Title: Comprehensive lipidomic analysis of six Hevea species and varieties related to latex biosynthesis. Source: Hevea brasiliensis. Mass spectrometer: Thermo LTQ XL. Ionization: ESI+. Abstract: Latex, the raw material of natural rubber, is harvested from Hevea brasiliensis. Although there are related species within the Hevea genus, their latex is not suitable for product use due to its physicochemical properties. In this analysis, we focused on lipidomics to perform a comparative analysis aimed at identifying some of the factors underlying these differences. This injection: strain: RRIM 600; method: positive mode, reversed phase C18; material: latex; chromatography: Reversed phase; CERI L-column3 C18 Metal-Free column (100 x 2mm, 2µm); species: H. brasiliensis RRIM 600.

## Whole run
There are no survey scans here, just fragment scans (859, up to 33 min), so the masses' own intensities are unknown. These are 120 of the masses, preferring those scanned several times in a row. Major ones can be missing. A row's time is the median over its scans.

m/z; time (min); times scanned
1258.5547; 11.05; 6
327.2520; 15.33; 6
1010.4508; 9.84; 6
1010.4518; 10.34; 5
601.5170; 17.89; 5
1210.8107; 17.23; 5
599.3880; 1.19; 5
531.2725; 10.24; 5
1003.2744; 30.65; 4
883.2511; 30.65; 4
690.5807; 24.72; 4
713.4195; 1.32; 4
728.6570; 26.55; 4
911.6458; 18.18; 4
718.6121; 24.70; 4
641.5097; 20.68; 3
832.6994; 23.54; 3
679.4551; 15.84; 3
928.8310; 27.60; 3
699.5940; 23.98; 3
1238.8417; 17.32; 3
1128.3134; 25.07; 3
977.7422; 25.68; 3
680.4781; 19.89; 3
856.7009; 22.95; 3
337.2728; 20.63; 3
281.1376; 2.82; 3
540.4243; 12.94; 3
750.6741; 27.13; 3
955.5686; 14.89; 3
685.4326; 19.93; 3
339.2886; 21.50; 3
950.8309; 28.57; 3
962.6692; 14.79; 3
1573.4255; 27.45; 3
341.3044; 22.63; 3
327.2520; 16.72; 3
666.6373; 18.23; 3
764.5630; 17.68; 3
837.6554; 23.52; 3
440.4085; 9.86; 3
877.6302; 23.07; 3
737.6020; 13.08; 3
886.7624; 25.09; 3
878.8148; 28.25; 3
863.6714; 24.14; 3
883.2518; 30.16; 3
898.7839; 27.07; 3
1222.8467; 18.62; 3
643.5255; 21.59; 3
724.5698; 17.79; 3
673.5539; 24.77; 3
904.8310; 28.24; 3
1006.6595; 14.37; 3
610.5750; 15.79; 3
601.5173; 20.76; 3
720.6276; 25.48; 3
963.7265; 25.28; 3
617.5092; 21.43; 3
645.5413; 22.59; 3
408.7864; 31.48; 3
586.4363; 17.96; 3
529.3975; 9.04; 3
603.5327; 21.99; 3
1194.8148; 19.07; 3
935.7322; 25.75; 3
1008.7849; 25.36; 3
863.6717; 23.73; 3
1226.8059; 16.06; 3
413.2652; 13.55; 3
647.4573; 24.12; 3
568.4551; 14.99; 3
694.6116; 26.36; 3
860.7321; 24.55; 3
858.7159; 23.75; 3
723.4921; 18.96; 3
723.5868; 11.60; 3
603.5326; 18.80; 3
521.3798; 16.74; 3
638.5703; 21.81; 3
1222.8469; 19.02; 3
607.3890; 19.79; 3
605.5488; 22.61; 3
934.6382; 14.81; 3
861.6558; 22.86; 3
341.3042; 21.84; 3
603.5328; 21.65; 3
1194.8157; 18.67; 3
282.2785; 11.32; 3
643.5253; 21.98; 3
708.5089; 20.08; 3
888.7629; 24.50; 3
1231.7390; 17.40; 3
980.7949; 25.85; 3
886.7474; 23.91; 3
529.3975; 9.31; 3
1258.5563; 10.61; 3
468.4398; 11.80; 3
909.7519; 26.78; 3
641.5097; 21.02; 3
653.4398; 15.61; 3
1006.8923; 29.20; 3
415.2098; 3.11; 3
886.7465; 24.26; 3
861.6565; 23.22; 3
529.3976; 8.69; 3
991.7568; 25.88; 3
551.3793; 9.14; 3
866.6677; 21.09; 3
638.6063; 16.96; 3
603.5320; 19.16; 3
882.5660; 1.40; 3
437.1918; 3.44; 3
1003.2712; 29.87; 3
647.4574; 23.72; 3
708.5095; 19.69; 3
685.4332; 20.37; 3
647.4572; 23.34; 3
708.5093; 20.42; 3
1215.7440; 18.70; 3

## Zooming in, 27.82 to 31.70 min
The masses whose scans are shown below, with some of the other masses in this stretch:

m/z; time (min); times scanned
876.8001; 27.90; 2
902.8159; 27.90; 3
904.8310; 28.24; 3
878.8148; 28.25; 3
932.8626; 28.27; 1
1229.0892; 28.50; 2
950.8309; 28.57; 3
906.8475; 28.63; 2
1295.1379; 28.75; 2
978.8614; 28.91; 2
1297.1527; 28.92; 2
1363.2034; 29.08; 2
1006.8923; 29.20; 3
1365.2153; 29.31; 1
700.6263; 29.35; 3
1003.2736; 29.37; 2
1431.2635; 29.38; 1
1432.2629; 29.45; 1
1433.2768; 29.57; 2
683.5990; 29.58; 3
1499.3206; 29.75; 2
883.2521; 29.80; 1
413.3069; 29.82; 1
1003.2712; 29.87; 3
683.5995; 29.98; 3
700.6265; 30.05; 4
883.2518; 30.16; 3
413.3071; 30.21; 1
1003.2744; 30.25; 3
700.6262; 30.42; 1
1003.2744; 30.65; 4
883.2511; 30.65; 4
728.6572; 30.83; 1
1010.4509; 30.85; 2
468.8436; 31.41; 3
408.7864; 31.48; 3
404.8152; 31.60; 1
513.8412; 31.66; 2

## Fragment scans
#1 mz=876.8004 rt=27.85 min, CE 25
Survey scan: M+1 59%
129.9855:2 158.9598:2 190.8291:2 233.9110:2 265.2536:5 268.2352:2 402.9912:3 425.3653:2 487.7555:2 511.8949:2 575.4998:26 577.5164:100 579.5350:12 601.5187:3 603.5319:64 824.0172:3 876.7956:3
triacylglycerol; TG 52:2; C55H102O6; [M+NH4]+.
Peak formulas, by exact mass:
575.4998 = C37H67O4+
577.5164 = C37H69O4+
603.5319 = C39H71O4+
876.7956 = C55H106NO6+ precursor

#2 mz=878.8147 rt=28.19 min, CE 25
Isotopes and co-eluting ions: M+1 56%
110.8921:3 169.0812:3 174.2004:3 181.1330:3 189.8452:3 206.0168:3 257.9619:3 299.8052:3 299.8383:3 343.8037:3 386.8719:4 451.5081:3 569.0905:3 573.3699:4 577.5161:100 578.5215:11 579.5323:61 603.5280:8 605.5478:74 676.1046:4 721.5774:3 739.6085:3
triacylglycerol; TG 52:1; C55H104O6; [M+NH4]+. Sum composition; the individual chains are not resolved.
Peak formulas, by exact mass:
577.5161 = C37H69O4+
579.5323 = C37H71O4+
605.5478 = C39H73O4+

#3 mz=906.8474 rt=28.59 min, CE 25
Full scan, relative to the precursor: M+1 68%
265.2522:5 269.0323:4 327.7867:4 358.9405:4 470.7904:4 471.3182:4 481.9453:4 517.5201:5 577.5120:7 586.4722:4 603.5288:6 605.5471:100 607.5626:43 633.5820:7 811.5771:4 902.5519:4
[M+NH4]+ of TG 54:1, C57H108O6 (rule-based lipid annotation).
Peak formulas, by exact mass:
265.2522 = C18H33O+
605.5471 = C39H73O4+
607.5626 = C39H75O4+

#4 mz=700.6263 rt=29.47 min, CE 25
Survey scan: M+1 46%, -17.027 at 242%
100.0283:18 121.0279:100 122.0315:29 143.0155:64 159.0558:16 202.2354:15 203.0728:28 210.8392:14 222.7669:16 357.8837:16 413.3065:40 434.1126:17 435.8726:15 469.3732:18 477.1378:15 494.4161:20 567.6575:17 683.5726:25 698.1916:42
Ion formula probably C42H86NO4S+. Another ion of the same compound would help confirm this. Much of the strong signal is not assigned to this ion.

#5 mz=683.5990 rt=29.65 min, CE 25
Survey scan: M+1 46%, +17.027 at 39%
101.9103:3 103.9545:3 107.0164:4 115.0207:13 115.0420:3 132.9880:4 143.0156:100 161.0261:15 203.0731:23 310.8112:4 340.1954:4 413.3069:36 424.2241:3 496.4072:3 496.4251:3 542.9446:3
Tentatively octadecyl 3-(3-octadecoxy-3-oxopropyl)sulfanylpropanoate, CCCCCCCCCCCCCCCCCCOC(=O)CCSCCC(=O)OCCCCCCCCCCCCCCCCCC or a related isomer (C42H82O4S, [M+H]+). Estimated probability 0.59.
Peak formulas, by exact mass:
115.0207 = C5H7OS+
143.0156 = C6H7O2S+
161.0261 = C6H9O3S+
203.0731 = C9H15O3S+
413.3069 = C24H45O3S+

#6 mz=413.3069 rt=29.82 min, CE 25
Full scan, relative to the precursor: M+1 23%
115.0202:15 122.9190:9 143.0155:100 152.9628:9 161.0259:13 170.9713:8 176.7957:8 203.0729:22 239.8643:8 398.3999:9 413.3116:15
Ion formula probably C24H45O3S+. Possibly formed in the source. Estimated probability 0.74.
Peak formulas, by exact mass:
115.0202 = C5H7OS+
143.0155 = C6H7O2S+
161.0259 = C6H9O3S+
203.0729 = C9H15O3S+

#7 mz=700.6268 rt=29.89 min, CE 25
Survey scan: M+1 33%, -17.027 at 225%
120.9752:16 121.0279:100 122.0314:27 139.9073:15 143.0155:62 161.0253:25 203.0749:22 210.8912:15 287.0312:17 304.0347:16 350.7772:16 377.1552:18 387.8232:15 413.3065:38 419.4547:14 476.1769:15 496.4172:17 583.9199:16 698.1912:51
Ion formula probably C42H86NO4S+. Another ion of the same compound would help confirm this.

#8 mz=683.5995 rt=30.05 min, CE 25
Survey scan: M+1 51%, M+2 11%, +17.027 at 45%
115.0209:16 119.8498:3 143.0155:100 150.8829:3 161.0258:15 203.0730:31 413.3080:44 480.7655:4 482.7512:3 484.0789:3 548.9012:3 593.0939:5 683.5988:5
Tentatively octadecyl 3-(3-octadecoxy-3-oxopropyl)sulfanylpropanoate, CCCCCCCCCCCCCCCCCCOC(=O)CCSCCC(=O)OCCCCCCCCCCCCCCCCCC or a related isomer (C42H82O4S, [M+H]+). Estimated probability 0.59.
Peak formulas, by exact mass:
115.0209 = C5H7OS+
143.0155 = C6H7O2S+
161.0258 = C6H9O3S+
203.0730 = C9H15O3S+
683.5988 = C42H83O4S+ precursor

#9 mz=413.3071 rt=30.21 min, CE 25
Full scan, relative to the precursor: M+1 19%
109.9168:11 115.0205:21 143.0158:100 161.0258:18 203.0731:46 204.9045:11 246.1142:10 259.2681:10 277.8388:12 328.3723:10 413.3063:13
Ion formula probably C24H45O3S+. Possibly formed in the source. Estimated probability 0.76.
Peak formulas, by exact mass:
115.0205 = C5H7OS+
143.0158 = C6H7O2S+
161.0258 = C6H9O3S+
203.0731 = C9H15O3S+
413.3063 = C24H45O3S+ precursor

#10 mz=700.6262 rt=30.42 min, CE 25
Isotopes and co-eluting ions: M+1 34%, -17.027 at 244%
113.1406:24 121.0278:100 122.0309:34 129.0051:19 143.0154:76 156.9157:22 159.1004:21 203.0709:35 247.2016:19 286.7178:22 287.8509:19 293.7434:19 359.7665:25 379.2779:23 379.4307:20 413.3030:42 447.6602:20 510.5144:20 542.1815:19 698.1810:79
Ion formula probably C42H86NO4S+. Another ion of the same compound would help confirm this.

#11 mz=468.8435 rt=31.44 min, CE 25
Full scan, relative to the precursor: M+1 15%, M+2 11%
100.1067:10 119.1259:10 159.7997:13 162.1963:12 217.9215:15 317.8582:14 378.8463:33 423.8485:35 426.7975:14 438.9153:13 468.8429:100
Likely inorganic or metal-containing ion. Estimated probability 0.65.

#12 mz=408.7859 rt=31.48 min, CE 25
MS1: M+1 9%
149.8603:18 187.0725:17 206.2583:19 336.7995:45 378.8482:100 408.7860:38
Likely inorganic or metal-containing ion. Estimated probability 0.65.

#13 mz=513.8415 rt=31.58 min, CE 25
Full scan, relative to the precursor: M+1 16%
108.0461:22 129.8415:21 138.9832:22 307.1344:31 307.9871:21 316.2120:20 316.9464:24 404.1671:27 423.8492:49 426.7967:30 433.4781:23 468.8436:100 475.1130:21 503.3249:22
Likely inorganic or metal-containing ion. A better scan would help confirm this. Estimated probability 0.78.

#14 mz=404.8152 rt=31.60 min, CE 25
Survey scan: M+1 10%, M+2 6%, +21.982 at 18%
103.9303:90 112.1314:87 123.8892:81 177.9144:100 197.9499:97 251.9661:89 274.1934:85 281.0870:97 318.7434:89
Likely inorganic or metal-containing ion. Estimated probability 0.65.

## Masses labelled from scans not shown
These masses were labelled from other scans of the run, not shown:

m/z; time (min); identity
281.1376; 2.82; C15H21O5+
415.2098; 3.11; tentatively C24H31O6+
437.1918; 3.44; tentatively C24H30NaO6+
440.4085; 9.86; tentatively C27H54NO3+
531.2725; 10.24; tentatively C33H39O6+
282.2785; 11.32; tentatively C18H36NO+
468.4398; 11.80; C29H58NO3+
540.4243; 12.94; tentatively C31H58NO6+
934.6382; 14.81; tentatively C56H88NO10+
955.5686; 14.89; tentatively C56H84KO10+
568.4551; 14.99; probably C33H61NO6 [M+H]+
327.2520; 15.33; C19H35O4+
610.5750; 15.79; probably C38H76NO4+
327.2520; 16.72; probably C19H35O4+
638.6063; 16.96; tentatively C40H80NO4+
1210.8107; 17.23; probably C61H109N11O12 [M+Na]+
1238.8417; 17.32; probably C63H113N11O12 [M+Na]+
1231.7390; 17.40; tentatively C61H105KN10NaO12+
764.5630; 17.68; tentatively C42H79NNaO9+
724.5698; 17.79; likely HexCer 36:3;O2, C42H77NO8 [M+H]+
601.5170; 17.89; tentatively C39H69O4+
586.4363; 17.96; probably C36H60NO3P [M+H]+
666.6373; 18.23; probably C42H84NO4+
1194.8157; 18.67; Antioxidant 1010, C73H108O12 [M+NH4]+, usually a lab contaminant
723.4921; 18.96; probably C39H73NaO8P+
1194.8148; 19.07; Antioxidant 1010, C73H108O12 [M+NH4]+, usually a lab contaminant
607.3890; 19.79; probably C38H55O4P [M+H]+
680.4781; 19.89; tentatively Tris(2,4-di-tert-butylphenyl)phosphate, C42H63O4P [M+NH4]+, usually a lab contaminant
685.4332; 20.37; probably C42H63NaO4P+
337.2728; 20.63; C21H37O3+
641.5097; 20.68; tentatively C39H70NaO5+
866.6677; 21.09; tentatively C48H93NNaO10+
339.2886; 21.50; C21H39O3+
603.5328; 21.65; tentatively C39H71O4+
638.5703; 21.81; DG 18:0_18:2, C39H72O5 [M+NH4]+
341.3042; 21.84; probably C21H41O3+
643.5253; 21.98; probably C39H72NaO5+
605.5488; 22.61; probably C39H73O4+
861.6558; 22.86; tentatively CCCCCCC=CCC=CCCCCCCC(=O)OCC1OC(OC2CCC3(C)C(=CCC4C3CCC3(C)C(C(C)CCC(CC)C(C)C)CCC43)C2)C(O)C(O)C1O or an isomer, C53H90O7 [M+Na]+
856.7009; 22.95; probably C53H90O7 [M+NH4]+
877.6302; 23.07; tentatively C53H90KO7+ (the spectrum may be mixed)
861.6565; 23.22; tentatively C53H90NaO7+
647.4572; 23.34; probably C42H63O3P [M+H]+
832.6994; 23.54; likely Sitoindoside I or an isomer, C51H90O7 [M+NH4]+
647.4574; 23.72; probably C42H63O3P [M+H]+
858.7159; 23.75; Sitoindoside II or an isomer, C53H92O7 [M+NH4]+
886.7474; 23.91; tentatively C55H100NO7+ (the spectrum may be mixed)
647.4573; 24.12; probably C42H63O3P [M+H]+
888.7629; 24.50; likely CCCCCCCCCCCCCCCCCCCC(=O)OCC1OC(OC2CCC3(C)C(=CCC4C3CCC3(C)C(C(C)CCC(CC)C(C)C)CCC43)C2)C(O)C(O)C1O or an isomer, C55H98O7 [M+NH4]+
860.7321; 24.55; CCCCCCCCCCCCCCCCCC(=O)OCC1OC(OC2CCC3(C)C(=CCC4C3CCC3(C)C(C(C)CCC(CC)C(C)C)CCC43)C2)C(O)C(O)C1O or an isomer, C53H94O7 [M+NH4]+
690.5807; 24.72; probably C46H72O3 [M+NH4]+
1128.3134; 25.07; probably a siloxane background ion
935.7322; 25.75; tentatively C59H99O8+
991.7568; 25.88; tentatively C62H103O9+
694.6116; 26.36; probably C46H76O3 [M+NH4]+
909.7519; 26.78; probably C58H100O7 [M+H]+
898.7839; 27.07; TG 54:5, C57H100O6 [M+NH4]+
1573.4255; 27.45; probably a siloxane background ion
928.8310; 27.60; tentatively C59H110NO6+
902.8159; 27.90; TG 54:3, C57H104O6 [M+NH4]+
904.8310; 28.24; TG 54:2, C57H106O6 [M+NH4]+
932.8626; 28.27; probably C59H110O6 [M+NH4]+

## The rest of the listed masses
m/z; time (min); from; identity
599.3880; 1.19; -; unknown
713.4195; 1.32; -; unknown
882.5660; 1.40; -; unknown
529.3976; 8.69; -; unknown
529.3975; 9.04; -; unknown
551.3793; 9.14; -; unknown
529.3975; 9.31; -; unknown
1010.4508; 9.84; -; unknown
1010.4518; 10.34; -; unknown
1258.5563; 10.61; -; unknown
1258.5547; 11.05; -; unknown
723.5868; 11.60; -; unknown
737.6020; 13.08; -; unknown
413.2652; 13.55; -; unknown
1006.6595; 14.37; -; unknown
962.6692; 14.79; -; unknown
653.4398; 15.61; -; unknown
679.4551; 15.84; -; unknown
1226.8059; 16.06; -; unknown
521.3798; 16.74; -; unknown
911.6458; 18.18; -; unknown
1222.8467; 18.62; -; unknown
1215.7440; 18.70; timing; probably [M+K]+ of the molecule that gives 1194.8157 (Antioxidant 1010), usually a lab contaminant
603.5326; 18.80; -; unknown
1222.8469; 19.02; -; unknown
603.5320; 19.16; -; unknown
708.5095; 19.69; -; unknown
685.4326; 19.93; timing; probably [M+Na]+ of the molecule that gives 680.4781 (tentatively Tris(2,4-di-tert-butylphenyl)phosphate), usually a lab contaminant
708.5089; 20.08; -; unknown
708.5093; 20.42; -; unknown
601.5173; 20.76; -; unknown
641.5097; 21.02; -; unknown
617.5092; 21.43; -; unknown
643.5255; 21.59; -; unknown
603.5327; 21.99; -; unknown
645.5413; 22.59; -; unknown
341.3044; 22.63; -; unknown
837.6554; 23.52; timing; probably [M+Na]+ of the molecule that gives 832.6994 (likely Sitoindoside I or an isomer)
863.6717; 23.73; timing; probably [M+Na]+ of the molecule that gives 858.7159 (Sitoindoside II or an isomer)
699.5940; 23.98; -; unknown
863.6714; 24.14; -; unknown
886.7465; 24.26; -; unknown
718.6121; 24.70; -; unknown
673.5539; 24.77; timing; probably [M+H]+ of the molecule that gives 690.5807 (C46H72O3)
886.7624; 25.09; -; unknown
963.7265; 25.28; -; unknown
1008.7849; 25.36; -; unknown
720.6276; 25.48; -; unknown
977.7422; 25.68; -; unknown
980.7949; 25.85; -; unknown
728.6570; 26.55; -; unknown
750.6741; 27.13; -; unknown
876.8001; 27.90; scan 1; TG 52:2, C55H102O6 [M+NH4]+
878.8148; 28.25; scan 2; TG 52:1, C55H104O6 [M+NH4]+
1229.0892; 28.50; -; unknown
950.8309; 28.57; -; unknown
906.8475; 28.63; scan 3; TG 54:1, C57H108O6 [M+NH4]+
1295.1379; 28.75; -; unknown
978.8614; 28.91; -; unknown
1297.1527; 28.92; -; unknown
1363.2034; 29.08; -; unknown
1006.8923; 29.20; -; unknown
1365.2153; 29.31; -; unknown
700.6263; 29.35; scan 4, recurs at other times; tentatively C42H86NO4S+ (the spectrum may be mixed) (perhaps background, or a peak's tail)
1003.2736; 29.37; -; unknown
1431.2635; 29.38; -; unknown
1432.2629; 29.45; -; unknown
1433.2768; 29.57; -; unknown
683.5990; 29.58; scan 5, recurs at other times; tentatively octadecyl 3-(3-octadecoxy-3-oxopropyl)sulfanylpropanoate or an isomer, C42H82O4S [M+H]+, usually a lab contaminant (perhaps background, or a peak's tail)
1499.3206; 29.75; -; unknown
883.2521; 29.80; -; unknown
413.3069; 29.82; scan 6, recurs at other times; tentatively C24H45O3S+ (perhaps background, or a peak's tail)
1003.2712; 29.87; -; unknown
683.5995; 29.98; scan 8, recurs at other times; tentatively octadecyl 3-(3-octadecoxy-3-oxopropyl)sulfanylpropanoate or an isomer, C42H82O4S [M+H]+, usually a lab contaminant (perhaps background, or a peak's tail)
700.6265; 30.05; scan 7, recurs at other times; tentatively C42H86NO4S+ (perhaps background, or a peak's tail)
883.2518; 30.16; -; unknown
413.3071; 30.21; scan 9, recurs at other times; tentatively C24H45O3S+ (perhaps background, or a peak's tail)
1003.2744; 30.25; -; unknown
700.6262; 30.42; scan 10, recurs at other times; tentatively C42H86NO4S+ (perhaps background, or a peak's tail)
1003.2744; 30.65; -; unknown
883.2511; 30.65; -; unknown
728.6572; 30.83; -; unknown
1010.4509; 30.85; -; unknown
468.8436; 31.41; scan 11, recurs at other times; probably an inorganic or metal-containing ion (perhaps background, or a peak's tail)
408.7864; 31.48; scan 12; probably an inorganic or metal-containing ion
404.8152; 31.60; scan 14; probably an inorganic or metal-containing ion
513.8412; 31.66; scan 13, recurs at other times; probably an inorganic or metal-containing ion (perhaps background, or a peak's tail)

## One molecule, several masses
- At 18.67 min, 2 masses probably come from one molecule, Antioxidant 1010 (C73H108O12), usually a lab contaminant: 1194.8157 [M+NH4]+ and 1215.7440 [M+K]+.
- At 19.89 min, 2 masses probably come from one molecule, tentatively Tris(2,4-di-tert-butylphenyl)phosphate (C42H63O4P), usually a lab contaminant: 680.4781 [M+NH4]+ and 685.4326 [M+Na]+.
- At 23.54 min, 2 masses probably come from one molecule, likely Sitoindoside I or an isomer (C51H90O7): 832.6994 [M+NH4]+ and 837.6554 [M+Na]+.
- At 23.75 min, 2 masses probably come from one molecule, Sitoindoside II or an isomer (C53H92O7): 858.7159 [M+NH4]+ and 863.6717 [M+Na]+.
- At 24.72 min, 2 masses probably come from one molecule, C46H72O3: 690.5807 [M+NH4]+ and 673.5539 [M+H]+.